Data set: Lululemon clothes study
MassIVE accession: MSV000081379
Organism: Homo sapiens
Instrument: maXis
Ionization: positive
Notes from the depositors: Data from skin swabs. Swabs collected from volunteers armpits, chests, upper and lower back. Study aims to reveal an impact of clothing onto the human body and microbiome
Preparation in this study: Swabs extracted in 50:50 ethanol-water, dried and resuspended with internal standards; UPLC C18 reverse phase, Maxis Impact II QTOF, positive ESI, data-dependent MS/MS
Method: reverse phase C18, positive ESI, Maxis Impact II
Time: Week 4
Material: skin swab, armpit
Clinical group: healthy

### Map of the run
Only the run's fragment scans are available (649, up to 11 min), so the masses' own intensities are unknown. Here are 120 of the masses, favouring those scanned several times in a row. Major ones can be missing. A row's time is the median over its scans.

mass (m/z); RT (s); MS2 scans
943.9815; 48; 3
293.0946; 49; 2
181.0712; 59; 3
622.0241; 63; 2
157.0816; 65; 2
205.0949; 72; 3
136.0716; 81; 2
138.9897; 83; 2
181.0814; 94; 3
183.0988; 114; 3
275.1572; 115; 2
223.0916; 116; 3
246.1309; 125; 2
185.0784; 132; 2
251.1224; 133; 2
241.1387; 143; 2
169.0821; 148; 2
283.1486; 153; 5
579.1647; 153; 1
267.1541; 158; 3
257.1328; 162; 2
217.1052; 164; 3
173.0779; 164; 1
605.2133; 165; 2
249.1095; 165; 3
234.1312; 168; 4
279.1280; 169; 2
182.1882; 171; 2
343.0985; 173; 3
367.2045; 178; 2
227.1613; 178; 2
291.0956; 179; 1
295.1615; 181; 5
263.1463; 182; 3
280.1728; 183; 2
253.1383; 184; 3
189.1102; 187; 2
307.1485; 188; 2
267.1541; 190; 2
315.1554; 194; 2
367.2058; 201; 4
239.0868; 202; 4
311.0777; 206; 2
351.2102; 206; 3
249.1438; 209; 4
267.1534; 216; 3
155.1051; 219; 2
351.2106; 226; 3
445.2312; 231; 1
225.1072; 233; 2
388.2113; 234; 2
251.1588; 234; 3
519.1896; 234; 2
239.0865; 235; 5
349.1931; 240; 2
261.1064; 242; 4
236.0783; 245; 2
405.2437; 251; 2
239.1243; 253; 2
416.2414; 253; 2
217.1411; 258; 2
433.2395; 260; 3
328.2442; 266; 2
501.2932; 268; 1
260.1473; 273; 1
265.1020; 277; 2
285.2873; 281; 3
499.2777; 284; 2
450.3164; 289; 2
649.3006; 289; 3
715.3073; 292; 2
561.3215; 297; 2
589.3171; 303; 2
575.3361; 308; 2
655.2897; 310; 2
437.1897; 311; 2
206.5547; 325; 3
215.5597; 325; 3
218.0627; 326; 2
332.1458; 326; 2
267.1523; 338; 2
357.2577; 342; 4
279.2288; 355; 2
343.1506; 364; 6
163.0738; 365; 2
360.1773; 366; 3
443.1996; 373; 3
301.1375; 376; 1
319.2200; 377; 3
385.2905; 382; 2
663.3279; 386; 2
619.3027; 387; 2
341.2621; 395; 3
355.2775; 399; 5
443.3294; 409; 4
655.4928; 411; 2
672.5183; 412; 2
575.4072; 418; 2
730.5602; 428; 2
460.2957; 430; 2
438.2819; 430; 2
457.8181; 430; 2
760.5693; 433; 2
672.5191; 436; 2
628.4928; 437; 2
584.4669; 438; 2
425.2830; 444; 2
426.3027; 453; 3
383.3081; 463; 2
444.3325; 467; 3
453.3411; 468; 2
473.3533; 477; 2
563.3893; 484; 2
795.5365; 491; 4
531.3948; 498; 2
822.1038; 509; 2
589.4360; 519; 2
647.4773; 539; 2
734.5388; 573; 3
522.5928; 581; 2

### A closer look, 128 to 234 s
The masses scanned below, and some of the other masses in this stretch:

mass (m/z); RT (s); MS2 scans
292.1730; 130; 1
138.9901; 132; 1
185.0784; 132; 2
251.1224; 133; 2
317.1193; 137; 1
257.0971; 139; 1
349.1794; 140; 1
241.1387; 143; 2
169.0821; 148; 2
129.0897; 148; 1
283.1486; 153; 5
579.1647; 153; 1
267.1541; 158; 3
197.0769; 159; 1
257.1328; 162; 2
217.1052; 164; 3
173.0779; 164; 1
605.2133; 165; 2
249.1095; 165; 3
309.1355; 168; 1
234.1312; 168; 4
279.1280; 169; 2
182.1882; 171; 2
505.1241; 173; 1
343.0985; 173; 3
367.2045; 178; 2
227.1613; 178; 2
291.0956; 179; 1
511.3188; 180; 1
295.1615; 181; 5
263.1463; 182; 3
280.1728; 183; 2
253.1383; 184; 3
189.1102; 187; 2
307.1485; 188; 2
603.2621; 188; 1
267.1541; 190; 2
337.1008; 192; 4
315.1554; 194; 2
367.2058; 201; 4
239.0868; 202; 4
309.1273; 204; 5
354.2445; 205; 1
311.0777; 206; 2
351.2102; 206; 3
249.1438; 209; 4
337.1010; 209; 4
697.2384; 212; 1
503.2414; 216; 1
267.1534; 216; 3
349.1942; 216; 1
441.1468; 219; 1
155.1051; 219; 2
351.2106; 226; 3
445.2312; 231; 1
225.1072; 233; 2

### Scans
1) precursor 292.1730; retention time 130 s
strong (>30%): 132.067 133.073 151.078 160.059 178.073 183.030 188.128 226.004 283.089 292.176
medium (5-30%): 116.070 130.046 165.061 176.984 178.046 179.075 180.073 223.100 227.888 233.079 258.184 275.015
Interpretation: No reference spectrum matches. Formula: undetermined. Neutral losses: H2S to 258.184. Small ions: 116.070 C5H10NO2+.

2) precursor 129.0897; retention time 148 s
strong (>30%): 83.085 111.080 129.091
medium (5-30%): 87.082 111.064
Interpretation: Likely formula C7H12O2 ([M+H]+, ion C7H13O2+).
Structure candidates for C7H12O2 [M+H]+, most likely first:
  14% 5-propyloxolan-2-one, CCCC1CCC(=O)O1
  8% CC1CCC(=O)OC1C
  4% 5-propyloxolan-3-one, CCCC1CC(=O)CO1
  4% 4-butan-2-yloxetan-2-one, CCC(C)C1CC(=O)O1
  3% 2,2,4-trimethyloxolan-3-one, CC1COC(C)(C)C1=O
  67% something else
Peak assignments:
  83.085: C6H11+
  87.082: C5H11O+
  111.080: C7H11O+
  129.091: precursor

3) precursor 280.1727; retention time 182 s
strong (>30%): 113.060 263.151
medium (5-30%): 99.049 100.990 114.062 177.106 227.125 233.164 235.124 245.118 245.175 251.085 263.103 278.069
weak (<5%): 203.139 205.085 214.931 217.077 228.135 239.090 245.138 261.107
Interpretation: Ion formula probably C12H26NO6+. A better scan would help confirm this.
Peak assignments:
  113.060: C6H9O2+
  245.138: C12H21O5+
  263.151: C12H23O6+

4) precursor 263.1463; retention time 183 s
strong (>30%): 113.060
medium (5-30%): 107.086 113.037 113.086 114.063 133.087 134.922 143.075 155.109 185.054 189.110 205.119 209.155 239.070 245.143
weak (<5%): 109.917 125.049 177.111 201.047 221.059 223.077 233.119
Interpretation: Likely formula C12H22O6 ([M+H]+, ion C12H23O6+). A better scan would help confirm this.
Structure candidates for C12H22O6 [M+H]+, most likely first:
  14% C=C(C)C(=O)OCCOCCOCCOCCO
  4% CC(=O)CCCC(=O)OCCOCCOCCO (in silico)
  3% CC=CC(=O)OCCOCCOCCOCCO
  3% O=C(OCCOCCOCCOCCO)C1CC1 (in silico)
  76% something else
Peak assignments:
  107.086: C8H11+
  113.037: C9H5+
  113.060: C6H9O2+
  133.087: C6H13O3+
  177.111: C8H17O4+

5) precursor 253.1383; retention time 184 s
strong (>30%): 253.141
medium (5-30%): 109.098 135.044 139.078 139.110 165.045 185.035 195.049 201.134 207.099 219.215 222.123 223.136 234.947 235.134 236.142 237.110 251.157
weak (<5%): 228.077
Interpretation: Ion formula probably C12H22NaO4+. A better scan would help confirm this.

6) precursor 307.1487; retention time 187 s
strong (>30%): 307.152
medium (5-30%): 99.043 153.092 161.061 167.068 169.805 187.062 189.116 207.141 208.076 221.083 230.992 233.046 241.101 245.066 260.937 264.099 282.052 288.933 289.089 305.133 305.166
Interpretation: Ion formula probably C15H24NaO5+. This ion alone may not settle the call.

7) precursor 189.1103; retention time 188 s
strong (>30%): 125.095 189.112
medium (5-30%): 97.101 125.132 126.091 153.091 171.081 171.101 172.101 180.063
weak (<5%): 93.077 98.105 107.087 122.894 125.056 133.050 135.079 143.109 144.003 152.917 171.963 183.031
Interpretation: Ion formula probably C9H17O4+.
Structure candidates for C9H16O4 [M+H]+, most likely first:
  26% Azelaic acid, O=C(O)CCCCCCCC(=O)O
  74% something else
Peak assignments:
  97.101: C7H13+
  107.087: C8H11+
  125.095: C8H13O+
  133.050: C5H9O4+
  135.079: C9H11O+
  153.091: C9H13O2+
  171.101: C9H15O3+
  189.112: precursor

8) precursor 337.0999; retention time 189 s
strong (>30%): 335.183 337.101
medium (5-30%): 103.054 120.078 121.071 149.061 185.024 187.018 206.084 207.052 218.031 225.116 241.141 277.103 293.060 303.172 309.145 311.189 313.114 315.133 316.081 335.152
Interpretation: Ion formula probably C18H18NaO5+. This ion alone may not settle the call. Much of the strong signal is not assigned to this ion.

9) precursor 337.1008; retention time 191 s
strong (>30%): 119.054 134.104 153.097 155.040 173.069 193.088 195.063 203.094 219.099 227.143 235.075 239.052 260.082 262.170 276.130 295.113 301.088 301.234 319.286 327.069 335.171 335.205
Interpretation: Ion formula probably C18H18NaO5+. This ion alone may not settle the call. Much of the strong signal is not assigned to this ion.

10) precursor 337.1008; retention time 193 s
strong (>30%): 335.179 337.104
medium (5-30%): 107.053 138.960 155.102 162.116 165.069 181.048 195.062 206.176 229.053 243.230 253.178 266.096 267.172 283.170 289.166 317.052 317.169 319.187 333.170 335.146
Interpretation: Ion formula probably C18H18NaO5+. This ion alone may not settle the call.

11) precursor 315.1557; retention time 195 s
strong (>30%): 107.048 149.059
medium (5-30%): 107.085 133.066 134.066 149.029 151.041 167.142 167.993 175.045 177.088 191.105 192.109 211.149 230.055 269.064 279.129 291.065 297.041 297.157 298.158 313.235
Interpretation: [M+H]+ of C19H22O4; a weak lead is Platyphyllonol, O=C(CCc1ccc(O)cc1)CC(O)CCc1ccc(O)cc1 or something close to it. A better scan would help confirm this.
Structure candidates for C19H22O4 [M+H]+, most likely first:
  45% Platyphyllonol, O=C(CCc1ccc(O)cc1)CC(O)CCc1ccc(O)cc1
  55% something else
Peak assignments:
  107.048: C7H7O+
  107.085: C8H11+
  133.066: C9H9O+
  149.059: C9H9O2+
  167.142: C11H19O+
  191.105: C12H15O2+
  211.149: C16H19+

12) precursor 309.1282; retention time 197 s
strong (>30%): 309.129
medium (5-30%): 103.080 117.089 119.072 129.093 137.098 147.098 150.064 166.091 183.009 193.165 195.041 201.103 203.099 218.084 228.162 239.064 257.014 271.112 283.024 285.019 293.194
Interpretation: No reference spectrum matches. Formula: undetermined. Small ions: 137.098 C9H13O+, 129.093 C7H13O2+.

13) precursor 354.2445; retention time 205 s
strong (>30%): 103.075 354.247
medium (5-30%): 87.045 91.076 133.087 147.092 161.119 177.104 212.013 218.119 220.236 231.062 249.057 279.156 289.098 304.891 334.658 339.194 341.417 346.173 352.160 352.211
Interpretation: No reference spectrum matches. Formula: undetermined. Small ions: 91.076 C4H11O2+, 87.045 C4H7O2+.

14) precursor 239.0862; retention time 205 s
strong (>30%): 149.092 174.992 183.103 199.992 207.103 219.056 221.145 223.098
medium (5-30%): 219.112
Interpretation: Ion formula probably C10H16NaO5+. This ion alone may not settle the call.

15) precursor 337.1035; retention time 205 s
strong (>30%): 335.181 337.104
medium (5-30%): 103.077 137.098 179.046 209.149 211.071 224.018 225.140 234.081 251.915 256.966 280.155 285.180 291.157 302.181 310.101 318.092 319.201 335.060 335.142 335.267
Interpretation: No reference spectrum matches. Formula: undetermined. Small ions: 137.098 C9H13O+.

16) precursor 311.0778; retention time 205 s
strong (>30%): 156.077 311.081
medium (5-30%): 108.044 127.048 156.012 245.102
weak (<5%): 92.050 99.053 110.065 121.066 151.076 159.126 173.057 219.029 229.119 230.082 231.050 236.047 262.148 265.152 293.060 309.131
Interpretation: [M+H]+ of C12H14N4O4S, probably Sulfadimethoxine, COc1cc(NS(=O)(=O)c2ccc(N)cc2)nc(OC)n1.
Structure candidates for C12H14N4O4S [M+H]+, most likely first:
  78% Sulfadimethoxine, COc1cc(NS(=O)(=O)c2ccc(N)cc2)nc(OC)n1
  8% sulphamoprine, COc1cc(OC)nc(NS(=O)(=O)c2ccc(N)cc2)n1
  8% Sulfadoxine, COc1ncnc(NS(=O)(=O)c2ccc(N)cc2)c1OC
  6% something else
Peak assignments:
  92.050: C6H6N+ (*c1ccc(N)cc1)
  108.044: C6H6NO+
  121.066: C8H9O+
  151.076: C9H11O2+
  156.012: C6H6NO2S+ (*S(=O)(=O)c1ccc(N)cc1)
  156.077: C6H10N3O2+ (*Nc1cc(OC)nc(OC)n1)
  173.057: C6H9N2O4+
  231.050: C10H7N4O3+
  236.047: C10H10N3O2S+
  245.102: C12H13N4O2+
  311.081: precursor

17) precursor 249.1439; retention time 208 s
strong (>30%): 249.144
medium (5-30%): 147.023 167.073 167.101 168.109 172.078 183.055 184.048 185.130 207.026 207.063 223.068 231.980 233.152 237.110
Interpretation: Ion formula probably C13H22NaO3+. This ion alone may not settle the call. Much of the strong signal is not assigned to this ion.

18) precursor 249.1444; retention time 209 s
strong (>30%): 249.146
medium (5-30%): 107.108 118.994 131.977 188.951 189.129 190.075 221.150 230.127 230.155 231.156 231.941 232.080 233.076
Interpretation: Ion formula probably C13H22NaO3+. This ion alone may not settle the call.

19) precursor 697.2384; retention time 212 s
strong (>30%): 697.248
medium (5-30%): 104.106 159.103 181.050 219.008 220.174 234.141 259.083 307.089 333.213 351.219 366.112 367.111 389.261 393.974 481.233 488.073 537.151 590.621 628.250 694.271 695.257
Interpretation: [M+Na]+ of C34H42O14; a weak lead is COc1cc(CC(CO)C(CO)Cc2ccc(OC3OC(COC(=O)c4ccc(O)c(OC)c4)C(O)C(O)C3O)c(OC)c2)ccc1O or something close to it. This ion alone may not settle the call.
Peak assignments:
  159.103: C8H15O3+
  181.050: C9H9O4+
  259.083: C11H15O7+
  307.089: C8H19O12+
  351.219: C20H31O5+
  697.248: precursor

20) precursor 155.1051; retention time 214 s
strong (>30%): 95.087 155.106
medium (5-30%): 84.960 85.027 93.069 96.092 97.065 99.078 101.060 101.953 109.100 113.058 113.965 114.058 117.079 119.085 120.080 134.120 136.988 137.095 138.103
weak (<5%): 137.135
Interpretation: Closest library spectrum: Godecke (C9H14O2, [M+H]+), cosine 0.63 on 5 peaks; too weak to name it. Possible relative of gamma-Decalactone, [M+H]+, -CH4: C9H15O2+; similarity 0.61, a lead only. Tentative formulas, best first: C9H15O2+, score 0.86. Assuming C9H15O2+: assigned product ions: 137.095 C9H13O+, 119.085 C9H11+, 113.058 C6H9O2+, 109.100 C8H13+, 101.060 C5H9O2+, 97.065 C6H9O+, 95.087 C7H11+, 93.069 C7H9+, 85.027 C4H5O2+. Neutral losses: H2O to 137.095, 2 H2O to 119.085, C3H6 to 113.058, CH2O2 to 109.100.

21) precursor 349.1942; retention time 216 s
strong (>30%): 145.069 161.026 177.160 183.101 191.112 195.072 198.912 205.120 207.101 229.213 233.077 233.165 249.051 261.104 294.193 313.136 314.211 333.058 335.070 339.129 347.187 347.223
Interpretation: Ion formula probably C18H30NaO5+. This ion alone may not settle the call.

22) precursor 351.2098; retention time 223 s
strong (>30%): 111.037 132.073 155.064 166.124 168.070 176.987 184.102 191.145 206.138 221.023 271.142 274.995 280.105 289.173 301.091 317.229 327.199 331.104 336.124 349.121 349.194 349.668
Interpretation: Ion formula probably C18H32NaO5+. This ion alone may not settle the call.

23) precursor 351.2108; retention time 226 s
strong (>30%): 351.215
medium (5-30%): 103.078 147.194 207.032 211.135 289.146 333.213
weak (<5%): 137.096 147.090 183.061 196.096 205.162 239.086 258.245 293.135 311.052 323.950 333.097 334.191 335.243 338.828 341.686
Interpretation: Ion formula probably C18H32NaO5+. This ion alone may not settle the call.

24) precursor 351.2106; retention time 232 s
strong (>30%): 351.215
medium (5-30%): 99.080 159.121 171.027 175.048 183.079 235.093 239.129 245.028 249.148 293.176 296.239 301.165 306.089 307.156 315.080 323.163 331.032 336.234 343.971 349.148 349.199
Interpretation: Ion formula probably C18H32NaO5+. This ion alone may not settle the call.

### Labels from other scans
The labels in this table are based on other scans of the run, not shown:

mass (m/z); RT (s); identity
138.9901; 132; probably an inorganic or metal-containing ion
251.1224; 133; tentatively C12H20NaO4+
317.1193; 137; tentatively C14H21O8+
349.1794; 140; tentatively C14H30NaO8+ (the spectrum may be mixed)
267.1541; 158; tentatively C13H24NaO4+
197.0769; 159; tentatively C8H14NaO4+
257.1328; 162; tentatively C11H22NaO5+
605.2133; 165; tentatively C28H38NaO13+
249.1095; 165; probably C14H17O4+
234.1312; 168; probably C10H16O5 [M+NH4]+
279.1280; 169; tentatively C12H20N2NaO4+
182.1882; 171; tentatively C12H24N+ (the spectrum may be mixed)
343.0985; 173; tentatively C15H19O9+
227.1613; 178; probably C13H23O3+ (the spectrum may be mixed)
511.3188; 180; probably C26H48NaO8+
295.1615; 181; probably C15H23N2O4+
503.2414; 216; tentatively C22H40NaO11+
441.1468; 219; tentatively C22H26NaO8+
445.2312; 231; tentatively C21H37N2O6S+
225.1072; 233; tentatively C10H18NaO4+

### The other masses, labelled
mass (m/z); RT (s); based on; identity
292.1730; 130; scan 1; unassigned
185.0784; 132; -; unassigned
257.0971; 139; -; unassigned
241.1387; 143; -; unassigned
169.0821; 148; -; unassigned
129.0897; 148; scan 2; probably C7H12O2 [M+H]+
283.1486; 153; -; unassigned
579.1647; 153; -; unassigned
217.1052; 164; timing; probably [M+H]+ of the molecule that gives 234.1312 (C10H16O5)
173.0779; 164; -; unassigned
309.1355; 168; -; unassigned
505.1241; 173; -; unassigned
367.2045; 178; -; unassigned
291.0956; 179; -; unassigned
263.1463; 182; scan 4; probably C12H22O6 [M+H]+
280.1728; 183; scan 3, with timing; probably [M+NH4]+ of the molecule that gives 263.1463 (C12H22O6)
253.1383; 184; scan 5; tentatively C12H22NaO4+
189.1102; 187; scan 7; tentatively C9H17O4+
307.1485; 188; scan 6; tentatively C15H24NaO5+
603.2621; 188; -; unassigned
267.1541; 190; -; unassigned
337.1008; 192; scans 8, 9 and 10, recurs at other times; tentatively C18H18NaO5+ (the spectrum may be mixed) (perhaps background, or a peak's tail)
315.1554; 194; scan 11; tentatively Platyphyllonol or an isomer, C19H22O4 [M+H]+
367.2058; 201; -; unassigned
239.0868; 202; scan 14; tentatively C10H16NaO5+
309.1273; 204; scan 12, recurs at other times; unassigned (perhaps background, or a peak's tail)
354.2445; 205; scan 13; unassigned
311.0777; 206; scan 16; likely Sulfadimethoxine, C12H14N4O4S [M+H]+, often an added standard
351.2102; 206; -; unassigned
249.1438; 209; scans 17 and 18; tentatively C13H22NaO3+ (the spectrum may be mixed)
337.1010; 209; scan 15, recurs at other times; unassigned (perhaps background, or a peak's tail)
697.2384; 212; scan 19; tentatively COc1cc(CC(CO)C(CO)Cc2ccc(OC3OC(COC(=O)c4ccc(O)c(OC)c4)C(O)C(O)C3O)c(OC)c2)ccc1O or an isomer, C34H42O14 [M+Na]+
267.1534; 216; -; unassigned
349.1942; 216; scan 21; tentatively C18H30NaO5+
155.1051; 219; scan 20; unassigned
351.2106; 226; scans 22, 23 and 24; tentatively C18H32NaO5+

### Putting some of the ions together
- At 168 s, 2 masses probably come from one molecule, C10H16O5: 234.1312 [M+NH4]+ and 217.1052 [M+H]+.
- At 182 s, 2 masses probably come from one molecule, C12H22O6: 263.1463 [M+H]+ and 280.1728 [M+NH4]+.